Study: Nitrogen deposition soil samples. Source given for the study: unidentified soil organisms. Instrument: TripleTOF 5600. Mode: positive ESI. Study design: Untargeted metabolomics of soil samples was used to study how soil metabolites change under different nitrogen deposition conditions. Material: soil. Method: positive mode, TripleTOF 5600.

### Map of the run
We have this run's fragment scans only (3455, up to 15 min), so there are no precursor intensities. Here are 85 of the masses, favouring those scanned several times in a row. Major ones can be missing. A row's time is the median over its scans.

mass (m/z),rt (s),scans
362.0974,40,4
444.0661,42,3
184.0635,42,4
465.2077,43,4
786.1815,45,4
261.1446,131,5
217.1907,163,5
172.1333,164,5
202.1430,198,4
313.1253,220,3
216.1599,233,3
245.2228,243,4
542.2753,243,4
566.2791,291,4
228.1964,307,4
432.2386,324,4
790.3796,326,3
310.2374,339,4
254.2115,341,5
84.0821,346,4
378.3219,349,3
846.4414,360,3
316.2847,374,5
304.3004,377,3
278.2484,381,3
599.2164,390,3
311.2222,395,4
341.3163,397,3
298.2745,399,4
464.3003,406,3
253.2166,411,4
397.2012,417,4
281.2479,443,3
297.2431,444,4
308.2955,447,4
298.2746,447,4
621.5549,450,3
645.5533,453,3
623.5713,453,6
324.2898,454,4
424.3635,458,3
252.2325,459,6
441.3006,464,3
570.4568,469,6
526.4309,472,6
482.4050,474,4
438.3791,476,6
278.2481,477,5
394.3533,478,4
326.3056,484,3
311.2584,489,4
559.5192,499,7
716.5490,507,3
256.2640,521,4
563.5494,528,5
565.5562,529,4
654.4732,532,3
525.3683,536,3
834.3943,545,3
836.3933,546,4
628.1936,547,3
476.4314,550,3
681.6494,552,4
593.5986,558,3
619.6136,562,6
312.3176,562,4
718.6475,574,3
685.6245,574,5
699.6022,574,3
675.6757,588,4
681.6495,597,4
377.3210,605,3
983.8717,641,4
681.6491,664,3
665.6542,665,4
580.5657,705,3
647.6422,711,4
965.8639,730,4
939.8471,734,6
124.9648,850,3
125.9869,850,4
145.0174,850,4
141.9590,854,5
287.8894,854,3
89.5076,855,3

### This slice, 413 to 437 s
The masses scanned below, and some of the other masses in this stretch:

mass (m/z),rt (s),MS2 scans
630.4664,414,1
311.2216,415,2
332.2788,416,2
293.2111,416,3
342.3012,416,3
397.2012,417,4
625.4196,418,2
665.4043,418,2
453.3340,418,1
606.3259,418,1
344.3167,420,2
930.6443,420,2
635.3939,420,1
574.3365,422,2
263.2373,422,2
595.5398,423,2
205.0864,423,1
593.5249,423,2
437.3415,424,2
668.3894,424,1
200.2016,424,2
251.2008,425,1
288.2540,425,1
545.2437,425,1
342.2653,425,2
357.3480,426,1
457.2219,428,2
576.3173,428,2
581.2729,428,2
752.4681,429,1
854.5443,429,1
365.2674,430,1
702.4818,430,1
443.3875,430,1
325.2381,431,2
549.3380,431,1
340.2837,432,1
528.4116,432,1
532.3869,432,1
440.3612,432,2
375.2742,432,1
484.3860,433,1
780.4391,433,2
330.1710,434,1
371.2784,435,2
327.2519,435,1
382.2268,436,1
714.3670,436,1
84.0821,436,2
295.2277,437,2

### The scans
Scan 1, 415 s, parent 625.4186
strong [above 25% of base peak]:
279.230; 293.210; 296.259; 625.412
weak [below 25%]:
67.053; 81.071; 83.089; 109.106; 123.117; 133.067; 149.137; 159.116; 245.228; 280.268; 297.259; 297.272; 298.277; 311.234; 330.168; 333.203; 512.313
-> Ion formula probably C30H62N2O9P+. Estimated probability 0.63.
Peak formulas, by exact mass: 159.116 C12H15+; 245.228 C18H29+; 296.259 C18H34NO2+; 297.259 C22H33+; 298.277 C18H36NO2+; 512.313 C27H47NO6P+
Possible structures for C30H58NO9P [M+NH4]+ (probability): CCCCCCCCC(=O)OC(COC(=O)CCCCCCCCCCCCCCCNC(C)=O)COP(=O)(O)O 44%; not listed 56%

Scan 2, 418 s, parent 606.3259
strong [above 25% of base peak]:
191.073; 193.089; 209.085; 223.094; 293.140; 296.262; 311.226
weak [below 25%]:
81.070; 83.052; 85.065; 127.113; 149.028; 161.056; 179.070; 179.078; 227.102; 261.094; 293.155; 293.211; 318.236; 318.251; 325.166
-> Ion formula C32H48NO10+; adduct and structure open. This scan alone may not settle the call. Estimated probability 0.93.
Peak formulas, by exact mass: 81.070 C6H9+; 85.065 C5H9O+; 127.113 C8H15O+; 179.070 C10H11O3+; 261.094 C18H13O2+; 293.140 C16H21O5+; 293.155 C20H21O2+; 293.211 C18H29O3+; 325.166 C17H25O6+

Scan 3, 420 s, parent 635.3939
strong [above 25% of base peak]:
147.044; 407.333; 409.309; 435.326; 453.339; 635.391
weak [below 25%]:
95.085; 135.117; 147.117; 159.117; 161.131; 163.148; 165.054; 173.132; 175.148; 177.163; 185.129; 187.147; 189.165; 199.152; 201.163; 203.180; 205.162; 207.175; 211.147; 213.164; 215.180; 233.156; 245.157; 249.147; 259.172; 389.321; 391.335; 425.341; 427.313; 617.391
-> Likely formula C39H54O7 ([M+H]+, ion C39H55O7+). Estimated probability 0.94.
Peak formulas, by exact mass: 95.085 C7H11+; 135.117 C10H15+; 147.044 C9H7O2+; 147.117 C11H15+; 159.117 C12H15+; 163.148 C12H19+; 165.054 C9H9O3+; 173.132 C13H17+; 175.148 C13H19+; 177.163 C13H21+; 187.147 C14H19+; 189.165 C14H21+; 201.163 C15H21+; 203.180 C15H23+; 207.175 C14H23O+; 213.164 C16H21+; 215.180 C16H23+; 233.156 C15H21O2+; 249.147 C15H21O3+; 259.172 C17H23O2+; 389.321 C29H41+; 391.335 C29H43+; 407.333 C29H43O+; 409.309 C28H41O2+; 425.341 C29H45O2+; 435.326 C30H43O2+; 453.339 C30H45O3+; 617.391 C39H53O6+; 635.391 C39H55O7+ precursor

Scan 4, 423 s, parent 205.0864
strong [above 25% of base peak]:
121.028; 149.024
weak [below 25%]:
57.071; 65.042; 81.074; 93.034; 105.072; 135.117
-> Ion formula C12H13O3+; adduct and structure open. Estimated probability 1.00. Class: Benzene and substituted derivatives.
Peak formulas, by exact mass: 93.034 C6H5O+; 121.028 C7H5O2+; 149.024 C8H5O3+

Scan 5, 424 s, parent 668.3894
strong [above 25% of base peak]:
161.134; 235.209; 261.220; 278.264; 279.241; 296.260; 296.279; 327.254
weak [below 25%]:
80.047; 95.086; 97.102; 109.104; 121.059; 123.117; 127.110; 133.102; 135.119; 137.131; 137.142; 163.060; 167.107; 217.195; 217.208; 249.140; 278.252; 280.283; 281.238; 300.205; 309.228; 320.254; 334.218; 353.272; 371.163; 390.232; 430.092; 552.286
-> Small ions: 133.102 C10H13+, 95.086 C7H11+.

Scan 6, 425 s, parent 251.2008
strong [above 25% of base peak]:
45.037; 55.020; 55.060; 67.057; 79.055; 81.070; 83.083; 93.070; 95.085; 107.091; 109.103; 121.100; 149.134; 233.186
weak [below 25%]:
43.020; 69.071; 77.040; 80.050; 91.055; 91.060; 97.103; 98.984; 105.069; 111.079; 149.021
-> Likely formula C16H26O2 ([M+H]+, ion C16H27O2+). Estimated probability 0.82.
Peak formulas, by exact mass: 69.071 C5H9+; 77.040 C6H5+; 79.055 C6H7+; 81.070 C6H9+; 91.055 C7H7+; 93.070 C7H9+; 95.085 C7H11+; 105.069 C8H9+; 121.100 C9H13+; 149.134 C11H17+

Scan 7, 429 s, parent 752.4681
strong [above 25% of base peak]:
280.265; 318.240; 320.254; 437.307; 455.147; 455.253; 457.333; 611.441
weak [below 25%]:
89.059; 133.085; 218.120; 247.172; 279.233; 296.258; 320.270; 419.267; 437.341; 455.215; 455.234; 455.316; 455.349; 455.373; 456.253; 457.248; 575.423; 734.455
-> Losses from the precursor: H2O to 734.455. Small ions: 89.059 C4H9O2+. Ranked ion formulas (unconfirmed): C39H66N3O11+, score 0.25.

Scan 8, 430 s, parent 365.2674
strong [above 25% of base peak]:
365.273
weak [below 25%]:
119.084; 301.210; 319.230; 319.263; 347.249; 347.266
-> Ion formula probably C22H37O4+. The call may need more than this one scan.

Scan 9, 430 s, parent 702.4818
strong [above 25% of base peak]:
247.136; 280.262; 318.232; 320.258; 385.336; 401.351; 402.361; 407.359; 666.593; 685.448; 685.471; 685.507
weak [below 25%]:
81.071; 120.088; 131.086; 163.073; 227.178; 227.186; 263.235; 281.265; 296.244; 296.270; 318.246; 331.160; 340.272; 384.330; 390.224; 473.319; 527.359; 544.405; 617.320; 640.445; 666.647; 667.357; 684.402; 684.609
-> Small ions: 131.086 C10H11+, 81.071 C6H9+.

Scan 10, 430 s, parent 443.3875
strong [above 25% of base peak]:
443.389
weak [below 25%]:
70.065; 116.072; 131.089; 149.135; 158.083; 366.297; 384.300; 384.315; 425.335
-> Losses from the precursor: C3H9N to 384.315. Small ions: 116.072 C5H10NO2+, 70.065 C4H8N+.

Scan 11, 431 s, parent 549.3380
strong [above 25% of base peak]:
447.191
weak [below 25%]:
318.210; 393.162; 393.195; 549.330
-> Ion formula C26H54KO9+; adduct and structure open. Another ion of the same compound would help confirm this.

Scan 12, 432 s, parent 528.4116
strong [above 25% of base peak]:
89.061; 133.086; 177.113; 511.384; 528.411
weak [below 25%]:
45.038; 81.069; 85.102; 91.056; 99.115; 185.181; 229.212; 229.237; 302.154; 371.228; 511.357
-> Likely formula C26H54O9 ([M+NH4]+, ion C26H58NO9+). Estimated probability 0.94.
Peak formulas, by exact mass: 85.102 C6H13+; 89.061 C4H9O2+; 133.086 C6H13O3+; 177.113 C8H17O4+; 371.228 C16H35O9+; 511.384 C26H55O9+; 528.411 C26H58NO9+ precursor
Possible structures for C26H54O9 [M+NH4]+ (probability): CCCCCCCCCCOCCOCCOCCOCCOCCOCCOCCOCCO 58%; CC(C)CCCCCCCOCCOCCOCCOCCOCCOCCOCCOCCO 4%; not listed 38%

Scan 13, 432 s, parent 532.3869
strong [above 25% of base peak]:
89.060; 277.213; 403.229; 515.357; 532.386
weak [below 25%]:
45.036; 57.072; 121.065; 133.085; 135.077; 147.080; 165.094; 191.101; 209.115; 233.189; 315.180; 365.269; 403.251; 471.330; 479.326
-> [M+NH4]+ of C28H50O8, probably CC(C)(C)CC(C)(C)c1ccc(OCCOCCOCCOCCOCCOCCOCCO)cc1. Estimated probability 0.76.
Peak formulas, by exact mass: 121.065 C8H9O+; 147.080 C10H11O+; 233.189 C16H25O+ (piece *CCOc1ccc(C(C)(C)CC(C)(C)C)cc1); 315.180 C16H27O6+; 471.330 C26H47O7+ (piece *OCCOCCOCCOCCOCCOCCOc1ccc(C(C)(C)CC(C)(C)C)cc1); 515.357 C28H51O8+; 532.386 C28H54NO8+ precursor
Possible structures for C28H50O8 [M+NH4]+ (probability): CC(C)(C)CC(C)(C)c1ccc(OCCOCCOCCOCCOCCOCCOCCO)cc1 76%; not listed 24%

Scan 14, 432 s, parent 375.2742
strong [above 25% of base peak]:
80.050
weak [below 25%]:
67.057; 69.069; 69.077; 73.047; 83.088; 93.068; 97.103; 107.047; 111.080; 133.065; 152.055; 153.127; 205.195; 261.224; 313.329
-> Small ions: 97.103 C7H13+, 80.050 C5H6N+, 69.069 C5H9+.

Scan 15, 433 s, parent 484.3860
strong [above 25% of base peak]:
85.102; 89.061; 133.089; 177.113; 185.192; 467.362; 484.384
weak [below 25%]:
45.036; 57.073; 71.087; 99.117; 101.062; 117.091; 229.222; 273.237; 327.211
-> Ion formula C24H54NO8+; adduct and structure open. Estimated probability 0.99.
Peak formulas, by exact mass: 71.087 C5H11+; 85.102 C6H13+; 89.061 C4H9O2+; 117.091 C6H13O2+; 177.113 C8H17O4+; 185.192 C12H25O+; 467.362 C24H51O8+; 484.384 C24H54NO8+ precursor

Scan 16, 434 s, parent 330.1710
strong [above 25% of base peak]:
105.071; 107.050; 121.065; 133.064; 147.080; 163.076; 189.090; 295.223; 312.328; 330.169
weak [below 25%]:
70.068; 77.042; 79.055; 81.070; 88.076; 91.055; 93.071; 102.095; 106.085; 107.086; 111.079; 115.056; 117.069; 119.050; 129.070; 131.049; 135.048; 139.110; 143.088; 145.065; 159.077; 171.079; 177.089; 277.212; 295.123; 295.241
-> Tentatively c1cc(OCC2CO2)ccc1Cc1ccc(OCC2CO2)cc1 or a related isomer (C19H20O4, [M+NH4]+). Estimated probability 0.54. Class: Benzene and substituted derivatives.
Peak formulas, by exact mass: 79.055 C6H7+; 81.070 C6H9+; 91.055 C7H7+; 93.071 C7H9+; 105.071 C8H9+; 107.050 C7H7O+; 107.086 C8H11+; 115.056 C9H7+; 117.069 C9H9+; 119.050 C8H7O+; 121.065 C8H9O+; 129.070 C10H9+; 131.049 C9H7O+; 133.064 C9H9O+; 145.065 C10H9O+; 147.080 C10H11O+; 163.076 C10H11O2+; 189.090 C12H13O2+; 330.169 C19H24NO4+ precursor
Possible structures for C19H20O4 [M+NH4]+ (probability): c1cc(OCC2CO2)ccc1Cc1ccc(OCC2CO2)cc1 29%; c1ccc(OCC2CO2)c(Cc2ccccc2OCC2CO2)c1 12%; c1ccc(OCC2CO2)c(Cc2ccc(OCC3CO3)cc2)c1 7%; not listed 52%

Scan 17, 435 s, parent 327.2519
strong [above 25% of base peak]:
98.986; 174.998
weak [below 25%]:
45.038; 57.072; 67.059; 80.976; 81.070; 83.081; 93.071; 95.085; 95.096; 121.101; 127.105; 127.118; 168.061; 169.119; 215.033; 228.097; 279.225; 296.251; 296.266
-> Ion formula probably C19H35O4+. The call may need more than this one scan. Some main peaks are unassigned, so the spectrum may be mixed.

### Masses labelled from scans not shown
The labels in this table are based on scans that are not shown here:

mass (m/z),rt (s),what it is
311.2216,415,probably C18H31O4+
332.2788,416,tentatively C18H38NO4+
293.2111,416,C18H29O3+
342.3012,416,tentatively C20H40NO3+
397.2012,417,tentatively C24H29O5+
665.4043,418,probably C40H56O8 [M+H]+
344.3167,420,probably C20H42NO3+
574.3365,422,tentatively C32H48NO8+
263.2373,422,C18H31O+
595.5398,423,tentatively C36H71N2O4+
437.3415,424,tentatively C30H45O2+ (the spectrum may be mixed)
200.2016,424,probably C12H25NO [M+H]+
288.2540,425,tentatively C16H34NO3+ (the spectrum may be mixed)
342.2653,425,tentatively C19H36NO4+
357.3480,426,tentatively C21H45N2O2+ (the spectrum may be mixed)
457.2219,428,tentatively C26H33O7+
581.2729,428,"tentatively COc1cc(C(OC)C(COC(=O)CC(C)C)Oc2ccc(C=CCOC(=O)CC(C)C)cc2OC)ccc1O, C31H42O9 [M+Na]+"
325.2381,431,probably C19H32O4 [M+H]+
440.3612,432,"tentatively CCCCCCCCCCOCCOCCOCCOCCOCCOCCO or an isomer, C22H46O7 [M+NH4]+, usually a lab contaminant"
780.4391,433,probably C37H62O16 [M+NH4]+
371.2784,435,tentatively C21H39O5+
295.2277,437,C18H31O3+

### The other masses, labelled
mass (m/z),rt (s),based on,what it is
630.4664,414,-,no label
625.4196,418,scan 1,tentatively C30H62N2O9P+
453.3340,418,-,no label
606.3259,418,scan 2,probably C32H48NO10+
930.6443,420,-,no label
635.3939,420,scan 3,probably C39H54O7 [M+H]+
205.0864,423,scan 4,C12H13O3+
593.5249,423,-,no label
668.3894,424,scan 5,no label
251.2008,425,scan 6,probably C16H26O2 [M+H]+
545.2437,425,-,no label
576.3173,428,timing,probably [M+NH4]+ of the molecule that gives 581.2729 (C31H42O9)
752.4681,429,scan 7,no label
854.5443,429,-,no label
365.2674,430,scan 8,tentatively C22H37O4+
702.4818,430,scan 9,no label
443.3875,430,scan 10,no label
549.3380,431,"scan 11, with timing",probably [M+K]+ of the molecule that gives 528.4116 (C26H54O9)
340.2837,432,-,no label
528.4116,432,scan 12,probably C26H54O9 [M+NH4]+
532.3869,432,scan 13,"likely CC(C)(C)CC(C)(C)c1ccc(OCCOCCOCCOCCOCCOCCOCCO)cc1, C28H50O8 [M+NH4]+, usually a lab contaminant"
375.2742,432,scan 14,no label
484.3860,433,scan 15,C24H54NO8+
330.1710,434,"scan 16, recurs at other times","tentatively c1cc(OCC2CO2)ccc1Cc1ccc(OCC2CO2)cc1 or an isomer, C19H20O4 [M+NH4]+, usually a lab contaminant (perhaps background, or a peak's tail)"
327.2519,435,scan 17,tentatively C19H35O4+ (the spectrum may be mixed)
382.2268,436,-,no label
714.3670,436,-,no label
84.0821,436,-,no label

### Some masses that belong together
- At 428 s, 2 masses probably come from one molecule, tentatively COc1cc(C(OC)C(COC(=O)CC(C)C)Oc2ccc(C=CCOC(=O)CC(C)C)cc2OC)ccc1O (C31H42O9): 581.2729 [M+Na]+ and 576.3173 [M+NH4]+.
- At 432 s, 2 masses probably come from one molecule, C26H54O9: 528.4116 [M+NH4]+ and 549.3380 [M+K]+.